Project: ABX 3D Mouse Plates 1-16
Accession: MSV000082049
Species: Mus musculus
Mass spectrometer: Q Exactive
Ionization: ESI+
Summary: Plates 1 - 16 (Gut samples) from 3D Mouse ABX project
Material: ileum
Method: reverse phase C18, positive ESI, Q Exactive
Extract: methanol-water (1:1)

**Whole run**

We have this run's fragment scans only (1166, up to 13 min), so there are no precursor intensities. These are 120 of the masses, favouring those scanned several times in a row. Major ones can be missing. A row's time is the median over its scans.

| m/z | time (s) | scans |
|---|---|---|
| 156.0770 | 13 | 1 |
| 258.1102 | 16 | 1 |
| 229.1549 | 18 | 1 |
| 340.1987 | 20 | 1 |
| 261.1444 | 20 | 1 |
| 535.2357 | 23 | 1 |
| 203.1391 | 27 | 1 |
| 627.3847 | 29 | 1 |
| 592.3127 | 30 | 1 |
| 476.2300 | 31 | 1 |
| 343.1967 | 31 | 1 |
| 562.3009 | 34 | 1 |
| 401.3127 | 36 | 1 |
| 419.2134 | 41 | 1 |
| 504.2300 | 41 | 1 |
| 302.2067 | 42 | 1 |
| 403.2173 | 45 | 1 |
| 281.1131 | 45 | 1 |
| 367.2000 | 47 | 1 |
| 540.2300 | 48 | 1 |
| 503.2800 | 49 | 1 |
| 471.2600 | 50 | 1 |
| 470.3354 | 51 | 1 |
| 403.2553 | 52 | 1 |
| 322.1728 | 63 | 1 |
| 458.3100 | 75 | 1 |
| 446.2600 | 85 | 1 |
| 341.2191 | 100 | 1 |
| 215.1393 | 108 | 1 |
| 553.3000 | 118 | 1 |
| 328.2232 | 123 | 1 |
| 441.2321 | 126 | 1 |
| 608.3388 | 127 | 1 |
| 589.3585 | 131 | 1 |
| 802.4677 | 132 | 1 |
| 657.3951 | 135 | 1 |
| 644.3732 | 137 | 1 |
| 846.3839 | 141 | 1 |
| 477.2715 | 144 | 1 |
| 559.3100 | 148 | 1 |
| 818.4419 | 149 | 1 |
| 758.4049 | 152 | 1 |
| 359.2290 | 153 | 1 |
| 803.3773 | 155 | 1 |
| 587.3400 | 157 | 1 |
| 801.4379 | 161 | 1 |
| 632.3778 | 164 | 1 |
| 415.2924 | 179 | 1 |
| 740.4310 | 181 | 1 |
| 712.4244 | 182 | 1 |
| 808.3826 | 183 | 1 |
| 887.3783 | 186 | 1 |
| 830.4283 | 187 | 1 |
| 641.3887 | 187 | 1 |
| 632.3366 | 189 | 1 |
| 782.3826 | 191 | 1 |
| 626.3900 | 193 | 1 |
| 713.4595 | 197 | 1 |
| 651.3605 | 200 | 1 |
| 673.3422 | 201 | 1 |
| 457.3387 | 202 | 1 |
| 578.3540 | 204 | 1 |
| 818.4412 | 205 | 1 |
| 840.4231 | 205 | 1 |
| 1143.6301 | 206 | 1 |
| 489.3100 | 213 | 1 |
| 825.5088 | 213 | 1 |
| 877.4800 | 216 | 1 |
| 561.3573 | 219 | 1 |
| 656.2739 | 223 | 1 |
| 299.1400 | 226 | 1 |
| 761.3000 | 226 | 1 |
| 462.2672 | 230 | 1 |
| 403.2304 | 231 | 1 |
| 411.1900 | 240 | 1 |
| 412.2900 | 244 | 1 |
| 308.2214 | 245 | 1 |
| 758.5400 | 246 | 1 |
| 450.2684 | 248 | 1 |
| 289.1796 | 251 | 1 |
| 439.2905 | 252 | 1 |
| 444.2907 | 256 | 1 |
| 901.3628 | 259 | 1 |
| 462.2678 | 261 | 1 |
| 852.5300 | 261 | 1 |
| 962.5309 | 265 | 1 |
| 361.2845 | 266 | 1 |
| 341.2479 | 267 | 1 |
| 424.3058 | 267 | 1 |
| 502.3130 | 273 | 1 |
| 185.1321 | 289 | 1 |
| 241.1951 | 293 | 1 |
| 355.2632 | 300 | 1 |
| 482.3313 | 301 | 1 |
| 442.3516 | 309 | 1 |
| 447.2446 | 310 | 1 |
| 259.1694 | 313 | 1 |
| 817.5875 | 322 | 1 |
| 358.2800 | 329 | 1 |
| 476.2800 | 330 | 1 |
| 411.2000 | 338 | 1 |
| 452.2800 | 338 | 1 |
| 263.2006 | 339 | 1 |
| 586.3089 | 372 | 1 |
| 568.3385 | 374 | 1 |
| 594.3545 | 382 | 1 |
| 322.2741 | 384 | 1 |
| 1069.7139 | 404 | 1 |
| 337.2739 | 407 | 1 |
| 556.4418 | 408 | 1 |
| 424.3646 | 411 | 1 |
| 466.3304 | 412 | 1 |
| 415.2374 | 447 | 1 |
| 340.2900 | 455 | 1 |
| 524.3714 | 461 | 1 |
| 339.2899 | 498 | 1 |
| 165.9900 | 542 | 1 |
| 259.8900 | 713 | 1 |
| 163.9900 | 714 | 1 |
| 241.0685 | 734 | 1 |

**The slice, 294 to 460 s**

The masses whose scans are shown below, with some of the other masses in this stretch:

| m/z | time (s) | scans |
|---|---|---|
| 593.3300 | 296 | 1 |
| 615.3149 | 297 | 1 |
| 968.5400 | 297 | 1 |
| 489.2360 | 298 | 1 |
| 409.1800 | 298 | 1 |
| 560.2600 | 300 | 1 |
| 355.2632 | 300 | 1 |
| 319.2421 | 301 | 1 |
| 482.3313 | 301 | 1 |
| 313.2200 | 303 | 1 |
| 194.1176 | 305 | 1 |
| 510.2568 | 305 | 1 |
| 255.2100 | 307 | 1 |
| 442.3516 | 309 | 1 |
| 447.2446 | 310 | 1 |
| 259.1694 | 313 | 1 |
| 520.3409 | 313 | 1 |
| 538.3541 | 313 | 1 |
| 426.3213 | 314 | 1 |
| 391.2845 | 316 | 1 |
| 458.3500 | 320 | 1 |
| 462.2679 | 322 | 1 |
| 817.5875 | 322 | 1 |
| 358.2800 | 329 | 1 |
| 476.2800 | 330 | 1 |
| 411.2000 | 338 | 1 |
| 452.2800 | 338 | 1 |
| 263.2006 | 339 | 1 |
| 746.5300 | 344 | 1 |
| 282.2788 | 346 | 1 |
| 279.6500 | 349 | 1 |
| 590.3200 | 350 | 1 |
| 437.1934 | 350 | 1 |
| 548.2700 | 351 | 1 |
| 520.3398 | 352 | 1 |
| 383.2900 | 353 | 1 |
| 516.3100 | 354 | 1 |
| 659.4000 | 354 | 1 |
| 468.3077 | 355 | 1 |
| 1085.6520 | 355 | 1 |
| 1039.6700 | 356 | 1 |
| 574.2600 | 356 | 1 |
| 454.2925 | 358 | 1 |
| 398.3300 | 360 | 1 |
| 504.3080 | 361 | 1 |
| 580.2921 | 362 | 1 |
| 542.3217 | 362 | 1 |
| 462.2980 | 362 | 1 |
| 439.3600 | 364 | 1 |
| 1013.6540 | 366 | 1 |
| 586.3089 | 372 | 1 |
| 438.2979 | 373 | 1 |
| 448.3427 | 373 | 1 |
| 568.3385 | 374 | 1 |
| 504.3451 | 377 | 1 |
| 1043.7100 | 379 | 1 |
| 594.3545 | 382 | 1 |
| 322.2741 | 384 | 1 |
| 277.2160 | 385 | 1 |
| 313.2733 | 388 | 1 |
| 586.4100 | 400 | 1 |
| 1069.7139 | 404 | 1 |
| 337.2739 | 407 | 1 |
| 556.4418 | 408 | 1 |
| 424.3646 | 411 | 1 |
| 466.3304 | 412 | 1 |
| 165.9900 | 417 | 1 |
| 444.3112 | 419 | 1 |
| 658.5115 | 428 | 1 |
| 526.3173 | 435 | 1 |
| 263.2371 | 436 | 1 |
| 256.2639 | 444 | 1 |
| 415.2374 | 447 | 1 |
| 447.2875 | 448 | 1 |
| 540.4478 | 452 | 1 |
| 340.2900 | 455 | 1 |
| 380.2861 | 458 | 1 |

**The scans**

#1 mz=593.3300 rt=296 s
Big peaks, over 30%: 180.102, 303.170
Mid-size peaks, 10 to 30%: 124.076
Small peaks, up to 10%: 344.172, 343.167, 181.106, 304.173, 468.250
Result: Ion formula C27H54KO11+; adduct and structure open. This ion alone may not settle the call. Some main peaks are unassigned, so the spectrum may be mixed.

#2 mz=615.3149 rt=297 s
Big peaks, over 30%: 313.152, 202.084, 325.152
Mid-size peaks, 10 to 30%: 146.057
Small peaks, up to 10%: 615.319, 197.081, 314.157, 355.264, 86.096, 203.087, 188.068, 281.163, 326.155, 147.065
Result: Likely Urobilinogen, CCC1=C(C)C(Cc2[nH]c(Cc3[nH]c(CC4NC(=O)C(C)=C4CC)c(C)c3CCC(=O)O)c(CCC(=O)O)c2C)NC1=O (C33H44N4O6, [M+Na]+). Class: Tetrapyrroles and derivatives.
Peak assignments: 615.319: C33H44N4NaO6+ precursor | 355.264: C24H35O2+ | 325.152: C17H22N2NaO3+ | 202.084: C10H13NNaO2+ | 197.081: C10H13O4+ | 146.057: C7H9NNaO+
Structure candidates for C33H44N4O6 [M+Na]+, most likely first: 0.73 Urobilinogen, CCC1=C(C)C(Cc2[nH]c(Cc3[nH]c(CC4NC(=O)C(C)=C4CC)c(C)c3CCC(=O)O)c(CCC(=O)O)c2C)NC1=O | 0.08 CCC1=C(C)C(Cc2[nH]c(Cc3[nH]c(CC4NC(=O)C(CC)=C4C)c(C)c3CCC(=O)O)c(CCC(=O)O)c2C)NC1=O | 0.19 other

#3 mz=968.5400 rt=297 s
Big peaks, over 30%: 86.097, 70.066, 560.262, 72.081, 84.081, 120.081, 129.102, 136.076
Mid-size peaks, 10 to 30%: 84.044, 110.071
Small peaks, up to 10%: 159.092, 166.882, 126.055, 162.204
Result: Fragments with one fitting formula: 159.092 C10H11N2+, 136.076 C8H10NO+, 126.055 C6H8NO2+, 120.081 C8H10N+, 110.071 C5H8N3+, 86.097 C5H12N+, 84.081 C5H10N+, 84.044 C4H6NO+, 72.081 C4H10N+, 70.066 C4H8N+.

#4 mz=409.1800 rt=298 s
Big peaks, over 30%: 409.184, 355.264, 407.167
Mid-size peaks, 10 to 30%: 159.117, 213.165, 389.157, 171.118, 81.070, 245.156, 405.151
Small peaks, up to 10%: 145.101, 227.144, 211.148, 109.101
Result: Fragments with one fitting formula: 171.118 C13H15+, 159.117 C12H15+, 109.101 C8H13+, 81.070 C6H9+.

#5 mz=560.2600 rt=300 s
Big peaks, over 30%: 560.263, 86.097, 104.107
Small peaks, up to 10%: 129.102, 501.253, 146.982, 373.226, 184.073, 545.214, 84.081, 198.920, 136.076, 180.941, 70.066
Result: Fragments with one fitting formula: 136.076 C8H10NO+, 104.107 C5H14NO+, 86.097 C5H12N+, 84.081 C5H10N+, 70.066 C4H8N+. Tentative formulas, best first: C28H38N3O9+, score 0.16.

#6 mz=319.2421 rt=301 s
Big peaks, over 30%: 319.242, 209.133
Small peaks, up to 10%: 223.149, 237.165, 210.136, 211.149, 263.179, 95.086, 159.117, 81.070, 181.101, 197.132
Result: Best ion formula, uncertain: C24H31+.
Peak assignments: 319.242: C24H31+ precursor | 263.179: C20H23+ loss of C4H8 | 237.165: C18H21+ loss of C6H10 | 223.149: C17H19+ loss of C7H12 | 211.149: C16H19+ | 209.133: C16H17+ | 95.086: C7H11+

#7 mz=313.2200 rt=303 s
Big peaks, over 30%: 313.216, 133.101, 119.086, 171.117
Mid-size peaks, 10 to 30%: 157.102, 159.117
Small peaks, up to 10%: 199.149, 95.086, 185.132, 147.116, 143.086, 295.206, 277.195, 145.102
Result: Tentative formulas, best first: C18H33O2S+, score 0.53. If C18H33O2S+: assigned ions: 199.149 C15H19+, 171.117 C13H15+, 159.117 C12H15+, 157.102 C12H13+, 147.116 C11H15+, 145.102 C11H13+, 143.086 C11H11+, 133.101 C10H13+, 119.086 C9H11+, 95.086 C7H11+.

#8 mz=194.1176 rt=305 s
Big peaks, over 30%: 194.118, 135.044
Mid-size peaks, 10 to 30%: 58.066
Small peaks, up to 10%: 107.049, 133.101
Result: Tentatively (4-carboxyphenyl)methyl-trimethylazanium, C[N+](C)(C)Cc1ccc(C(=O)O)cc1 (C11H16NO2, [M]+).
Peak assignments: 194.118: C11H16NO2+ precursor | 135.044: C8H7O2+ loss of C3H9N | 133.101: C10H13+ loss of CH3NO2 | 107.049: C7H7O+ loss of C4H9NO | 58.066: C3H8N+
Structure candidates for C11H16NO2 [M]+, most likely first: 0.57 (4-carboxyphenyl)methyl-trimethylazanium, C[N+](C)(C)Cc1ccc(C(=O)O)cc1 | 0.06 (3-carboxyphenyl)methyl-trimethylazanium, C[N+](C)(C)Cc1cccc(C(=O)O)c1 | 0.37 other

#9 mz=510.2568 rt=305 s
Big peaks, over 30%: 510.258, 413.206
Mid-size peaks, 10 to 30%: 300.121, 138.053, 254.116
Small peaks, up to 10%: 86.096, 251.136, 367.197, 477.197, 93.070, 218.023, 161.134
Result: C26H37N3NaO6+; most likely C26H37N3O6 as [M+Na]+. No structure assigned.
Peak assignments: 510.258: C26H37N3NaO6+ precursor | 413.206: C21H30N2NaO5+ loss of C5H7NO | 300.121: C15H19NNaO4+ | 254.116: C14H17NNaO2+ | 251.136: C11H20N2NaO3+ | 138.053: C5H9NNaO2+ | 93.070: C7H9+ | 86.096: C5H12N+

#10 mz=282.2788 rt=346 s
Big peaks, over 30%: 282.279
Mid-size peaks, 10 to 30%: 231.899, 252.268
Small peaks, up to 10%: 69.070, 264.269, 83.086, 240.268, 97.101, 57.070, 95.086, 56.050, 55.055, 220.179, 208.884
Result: Ion formula C18H36NO+; adduct and structure open.
Peak assignments: 282.279: C18H36NO+ precursor | 264.269: C18H34N+ loss of H2O | 252.268: C17H34N+ loss of CH2O | 97.101: C7H13+ | 95.086: C7H11+ | 83.086: C6H11+ | 69.070: C5H9+ | 57.070: C4H9+ | 56.050: C3H6N+ | 55.055: C4H7+

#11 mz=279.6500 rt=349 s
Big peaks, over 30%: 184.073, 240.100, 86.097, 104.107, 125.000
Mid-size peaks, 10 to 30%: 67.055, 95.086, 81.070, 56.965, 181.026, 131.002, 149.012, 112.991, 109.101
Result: Fragments with one fitting formula: 67.055 C5H7+.

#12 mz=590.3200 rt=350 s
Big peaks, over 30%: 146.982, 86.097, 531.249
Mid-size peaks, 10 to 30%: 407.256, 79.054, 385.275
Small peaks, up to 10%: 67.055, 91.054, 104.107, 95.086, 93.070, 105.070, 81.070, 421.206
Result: Tentatively the lipid LPC 22:6 (C30H50NO7P, [M+Na]+).
Peak assignments: 531.249: C27H41NaO7P+ loss of C3H9N | 385.275: C25H37O3+ | 146.982: C2H5NaO4P+ | 105.070: C8H9+ | 104.107: C5H14NO+ | 95.086: C7H11+ | 93.070: C7H9+ | 91.054: C7H7+ | 86.097: C5H12N+ | 79.054: C6H7+ | 67.055: C5H7+

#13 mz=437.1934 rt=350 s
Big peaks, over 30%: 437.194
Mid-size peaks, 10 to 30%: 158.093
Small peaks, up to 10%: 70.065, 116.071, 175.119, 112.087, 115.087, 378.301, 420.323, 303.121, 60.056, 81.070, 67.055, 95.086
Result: Fragments with one fitting formula: 158.093 C6H12N3O2+, 116.071 C5H10NO2+, 115.087 C5H11N2O+, 112.087 C5H10N3+, 95.086 C7H11+, 81.070 C6H9+, 70.065 C4H8N+, 67.055 C5H7+. Tentative formulas, best first: C22H25N6O4+, score 0.20.

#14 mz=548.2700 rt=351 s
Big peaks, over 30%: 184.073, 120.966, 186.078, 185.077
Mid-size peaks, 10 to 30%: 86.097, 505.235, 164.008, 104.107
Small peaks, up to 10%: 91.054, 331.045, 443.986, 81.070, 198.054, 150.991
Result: Fragments with one fitting formula: 104.107 C5H14NO+, 91.054 C7H7+, 86.097 C5H12N+, 81.070 C6H9+.

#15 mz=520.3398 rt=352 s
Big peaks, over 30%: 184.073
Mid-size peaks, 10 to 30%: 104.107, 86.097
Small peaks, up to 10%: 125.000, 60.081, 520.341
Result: Level 3: LPC 18:2 | C26H50NO7P | [M+H]+.
Peak assignments: 520.341: C26H51NO7P+ precursor | 184.073: C5H15NO4P+ | 125.000: C2H6O4P+ | 104.107: C5H14NO+ | 86.097: C5H12N+

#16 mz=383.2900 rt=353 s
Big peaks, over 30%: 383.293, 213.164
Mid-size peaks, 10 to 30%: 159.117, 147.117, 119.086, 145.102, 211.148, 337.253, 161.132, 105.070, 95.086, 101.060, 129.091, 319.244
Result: Fragments with one fitting formula: 161.132 C12H17+, 159.117 C12H15+, 147.117 C11H15+, 145.102 C11H13+, 119.086 C9H11+, 105.070 C8H9+, 101.060 C5H9O2+, 95.086 C7H11+. Tentative formulas, best first: C21H39N2O4+, score 0.16.

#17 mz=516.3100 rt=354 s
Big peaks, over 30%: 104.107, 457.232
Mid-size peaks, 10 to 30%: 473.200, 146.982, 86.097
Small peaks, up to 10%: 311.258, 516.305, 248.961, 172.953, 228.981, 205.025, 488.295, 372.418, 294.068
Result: Fragments with one fitting formula: 104.107 C5H14NO+, 86.097 C5H12N+.

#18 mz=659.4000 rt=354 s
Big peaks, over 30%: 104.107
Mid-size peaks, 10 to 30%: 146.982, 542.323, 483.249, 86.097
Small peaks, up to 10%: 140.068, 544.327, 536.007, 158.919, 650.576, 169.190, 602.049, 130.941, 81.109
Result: Fragments with one fitting formula: 104.107 C5H14NO+, 86.097 C5H12N+.

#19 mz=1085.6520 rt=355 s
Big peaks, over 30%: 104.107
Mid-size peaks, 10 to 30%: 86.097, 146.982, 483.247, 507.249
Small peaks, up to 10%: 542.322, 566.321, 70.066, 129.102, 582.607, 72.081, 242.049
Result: Best ion formula, uncertain: C54H100N2NaO14P2+.
Peak assignments: 146.982: C2H5NaO4P+ | 104.107: C5H14NO+ | 86.097: C5H12N+ | 70.066: C4H8N+

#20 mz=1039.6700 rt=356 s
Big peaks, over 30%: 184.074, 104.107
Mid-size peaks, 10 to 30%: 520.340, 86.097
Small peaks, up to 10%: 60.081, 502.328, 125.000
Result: Appears at about the same time as scan 15, and together they fit one molecule, C26H50NO7P, as [M+H]+ there and [2M+H]+ here. The ion is then C52H101N2O14P2+.
Peak assignments: 502.328: C26H49NO6P+ | 184.074: C5H15NO4P+ | 104.107: C5H14NO+ | 86.097: C5H12N+ | 60.081: C3H10N+

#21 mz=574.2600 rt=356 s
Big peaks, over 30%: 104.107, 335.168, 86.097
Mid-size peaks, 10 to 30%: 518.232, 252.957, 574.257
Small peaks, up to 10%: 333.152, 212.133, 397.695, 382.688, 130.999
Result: Tentative formulas, best first: C27H45NO8PS+, score 0.85. The first would be C27H44NO8PS as [M+H]+. If C27H45NO8PS+: fragment formulas: 518.232 C24H41NO7PS+, 335.168 C19H27O3S+, 333.152 C19H25O3S+, 252.957 C6H6O7PS+, 104.107 C5H14NO+, 86.097 C5H12N+.

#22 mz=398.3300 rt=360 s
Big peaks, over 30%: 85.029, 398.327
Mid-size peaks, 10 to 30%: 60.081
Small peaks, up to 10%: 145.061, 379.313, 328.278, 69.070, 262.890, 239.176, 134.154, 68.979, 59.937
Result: Fragments with one fitting formula: 145.061 C5H9N2O3+, 85.029 C4H5O2+, 60.081 C3H10N+.

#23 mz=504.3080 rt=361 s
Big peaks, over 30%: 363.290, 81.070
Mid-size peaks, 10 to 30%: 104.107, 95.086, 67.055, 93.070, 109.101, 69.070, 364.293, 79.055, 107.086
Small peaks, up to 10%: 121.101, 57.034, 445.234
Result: Likely the lipid LPE 20:3 (C25H46NO7P, [M+H]+).
Peak assignments: 363.290: C23H39O3+ | 121.101: C9H13+ | 109.101: C8H13+ | 107.086: C8H11+ | 104.107: C5H14NO+ | 95.086: C7H11+ | 93.070: C7H9+ | 81.070: C6H9+ | 79.055: C6H7+ | 69.070: C5H9+ | 67.055: C5H7+ | 57.034: C3H5O+

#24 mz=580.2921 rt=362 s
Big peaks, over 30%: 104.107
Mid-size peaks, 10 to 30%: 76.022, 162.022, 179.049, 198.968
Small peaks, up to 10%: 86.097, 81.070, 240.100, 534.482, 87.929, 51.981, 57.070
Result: Fragments with one fitting formula: 104.107 C5H14NO+, 86.097 C5H12N+, 81.070 C6H9+.

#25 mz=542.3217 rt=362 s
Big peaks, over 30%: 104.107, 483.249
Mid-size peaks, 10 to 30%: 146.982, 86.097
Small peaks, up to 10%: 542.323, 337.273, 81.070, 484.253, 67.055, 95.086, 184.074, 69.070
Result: C26H50NNaO7P+; most likely C26H50NO7P as [M+Na]+. No structure assigned. Class: Glycerophospholipids.
Peak assignments: 542.323: C26H50NNaO7P+ precursor | 483.249: C23H41NaO7P+ loss of C3H9N | 337.273: C21H37O3+ | 146.982: C2H5NaO4P+ | 104.107: C5H14NO+ | 86.097: C5H12N+

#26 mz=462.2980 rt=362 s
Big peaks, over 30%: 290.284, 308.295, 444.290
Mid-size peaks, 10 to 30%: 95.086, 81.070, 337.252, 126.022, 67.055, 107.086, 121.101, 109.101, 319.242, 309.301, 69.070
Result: Best ion formula, uncertain: C23H45NO6P+. Class: Glycerophospholipids.
Peak assignments: 308.295: C20H38NO+ | 290.284: C20H36N+ | 121.101: C9H13+ | 109.101: C8H13+ | 107.086: C8H11+ | 95.086: C7H11+ | 81.070: C6H9+ | 69.070: C5H9+ | 67.055: C5H7+

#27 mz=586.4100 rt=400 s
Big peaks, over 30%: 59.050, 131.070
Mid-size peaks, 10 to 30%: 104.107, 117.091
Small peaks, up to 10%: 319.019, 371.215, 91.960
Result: Tentative formulas, best first: C35H56NO6+, score 0.82. If C35H56NO6+: assigned product ions: 131.070 C6H11O3+, 117.091 C6H13O2+, 104.107 C5H14NO+, 59.050 C3H7O+.

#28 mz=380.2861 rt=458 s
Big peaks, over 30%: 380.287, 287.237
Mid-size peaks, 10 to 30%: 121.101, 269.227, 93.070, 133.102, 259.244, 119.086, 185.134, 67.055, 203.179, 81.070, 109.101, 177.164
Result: Fragments with one fitting formula: 121.101 C9H13+, 119.086 C9H11+, 109.101 C8H13+, 93.070 C7H9+, 81.070 C6H9+, 67.055 C5H7+.

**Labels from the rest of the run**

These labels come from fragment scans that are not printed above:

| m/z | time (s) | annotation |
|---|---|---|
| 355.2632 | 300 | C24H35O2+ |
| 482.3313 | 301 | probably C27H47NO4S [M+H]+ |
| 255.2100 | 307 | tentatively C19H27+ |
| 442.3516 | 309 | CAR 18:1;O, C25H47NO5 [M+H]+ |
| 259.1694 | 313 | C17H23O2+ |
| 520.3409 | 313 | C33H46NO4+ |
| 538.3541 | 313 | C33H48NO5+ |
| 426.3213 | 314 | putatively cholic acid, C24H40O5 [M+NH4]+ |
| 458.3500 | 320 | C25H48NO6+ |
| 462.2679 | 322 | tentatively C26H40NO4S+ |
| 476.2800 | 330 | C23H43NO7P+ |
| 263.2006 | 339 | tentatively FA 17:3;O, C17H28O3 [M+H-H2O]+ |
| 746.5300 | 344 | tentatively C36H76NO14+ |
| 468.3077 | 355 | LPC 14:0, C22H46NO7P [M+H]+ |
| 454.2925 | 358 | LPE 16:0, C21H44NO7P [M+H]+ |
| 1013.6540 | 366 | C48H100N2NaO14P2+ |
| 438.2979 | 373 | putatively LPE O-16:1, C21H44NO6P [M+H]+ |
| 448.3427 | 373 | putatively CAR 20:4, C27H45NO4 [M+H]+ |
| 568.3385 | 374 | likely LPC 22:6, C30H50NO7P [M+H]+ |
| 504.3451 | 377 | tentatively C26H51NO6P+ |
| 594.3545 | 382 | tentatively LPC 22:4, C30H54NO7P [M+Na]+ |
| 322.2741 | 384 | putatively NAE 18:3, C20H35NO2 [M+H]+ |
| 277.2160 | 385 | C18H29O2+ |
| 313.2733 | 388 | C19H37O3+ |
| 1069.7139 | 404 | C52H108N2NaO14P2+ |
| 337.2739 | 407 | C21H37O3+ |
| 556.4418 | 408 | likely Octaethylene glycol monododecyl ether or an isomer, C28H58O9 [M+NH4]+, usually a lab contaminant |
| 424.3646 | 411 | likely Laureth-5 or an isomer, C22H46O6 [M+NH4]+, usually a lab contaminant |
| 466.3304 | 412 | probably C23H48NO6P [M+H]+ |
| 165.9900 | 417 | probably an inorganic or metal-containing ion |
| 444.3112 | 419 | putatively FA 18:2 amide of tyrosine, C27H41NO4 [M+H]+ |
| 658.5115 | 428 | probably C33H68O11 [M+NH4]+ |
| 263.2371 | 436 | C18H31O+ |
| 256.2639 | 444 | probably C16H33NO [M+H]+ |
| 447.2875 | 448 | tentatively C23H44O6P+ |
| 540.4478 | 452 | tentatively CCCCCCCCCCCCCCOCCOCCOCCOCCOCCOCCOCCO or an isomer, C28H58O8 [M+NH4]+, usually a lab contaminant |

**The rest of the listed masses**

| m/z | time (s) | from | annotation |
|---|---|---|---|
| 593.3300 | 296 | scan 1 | probably C27H54KO11+ (the spectrum may be mixed) |
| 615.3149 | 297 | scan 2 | likely Urobilinogen, C33H44N4O6 [M+Na]+ |
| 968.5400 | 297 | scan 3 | unassigned |
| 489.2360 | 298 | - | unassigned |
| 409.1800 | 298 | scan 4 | unassigned |
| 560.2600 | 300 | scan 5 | unassigned |
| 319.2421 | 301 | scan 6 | tentatively C24H31+ |
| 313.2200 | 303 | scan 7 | unassigned |
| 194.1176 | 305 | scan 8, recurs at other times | tentatively (4-carboxyphenyl)methyl-trimethylazanium, C11H16NO2 [M]+, usually a lab contaminant (perhaps background, or a peak's tail) |
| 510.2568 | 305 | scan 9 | probably C26H37N3O6 [M+Na]+ |
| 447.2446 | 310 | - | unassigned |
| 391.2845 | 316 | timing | probably [M+H-H2O]+ of the molecule that gives 426.3213 (putatively cholic acid) |
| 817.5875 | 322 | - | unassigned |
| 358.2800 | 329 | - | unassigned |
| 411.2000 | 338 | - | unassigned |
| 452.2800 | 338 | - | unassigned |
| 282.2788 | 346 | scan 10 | C18H36NO+ |
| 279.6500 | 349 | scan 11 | unassigned |
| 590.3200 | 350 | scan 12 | tentatively LPC 22:6, C30H50NO7P [M+Na]+ |
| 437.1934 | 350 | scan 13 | unassigned |
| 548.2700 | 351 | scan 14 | unassigned |
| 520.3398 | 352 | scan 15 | LPC 18:2, C26H50NO7P [M+H]+ |
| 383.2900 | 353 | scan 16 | unassigned |
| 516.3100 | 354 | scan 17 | unassigned |
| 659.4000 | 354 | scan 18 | unassigned |
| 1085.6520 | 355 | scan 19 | tentatively C54H100N2NaO14P2+ |
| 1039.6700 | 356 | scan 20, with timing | probably [2M+H]+ of the molecule that gives 520.3398 (LPC 18:2) |
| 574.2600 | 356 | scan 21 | unassigned |
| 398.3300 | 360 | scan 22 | unassigned |
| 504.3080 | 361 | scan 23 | likely LPE 20:3, C25H46NO7P [M+H]+ |
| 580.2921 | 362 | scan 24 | unassigned |
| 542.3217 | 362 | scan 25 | probably C26H50NO7P [M+Na]+ |
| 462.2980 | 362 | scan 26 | tentatively C23H45NO6P+ |
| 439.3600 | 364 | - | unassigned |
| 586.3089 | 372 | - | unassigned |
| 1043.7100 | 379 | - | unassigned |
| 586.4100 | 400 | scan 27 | unassigned |
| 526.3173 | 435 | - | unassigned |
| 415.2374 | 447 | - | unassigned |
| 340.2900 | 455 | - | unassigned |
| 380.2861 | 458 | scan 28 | unassigned |

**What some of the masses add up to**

- At 314 s, 2 masses probably come from one molecule, putatively cholic acid (C24H40O5): 426.3213 [M+NH4]+ and 391.2845 [M+H-H2O]+.
- At 352 s, 2 masses probably come from one molecule, LPC 18:2 (C26H50NO7P): 520.3398 [M+H]+ and 1039.6700 [2M+H]+.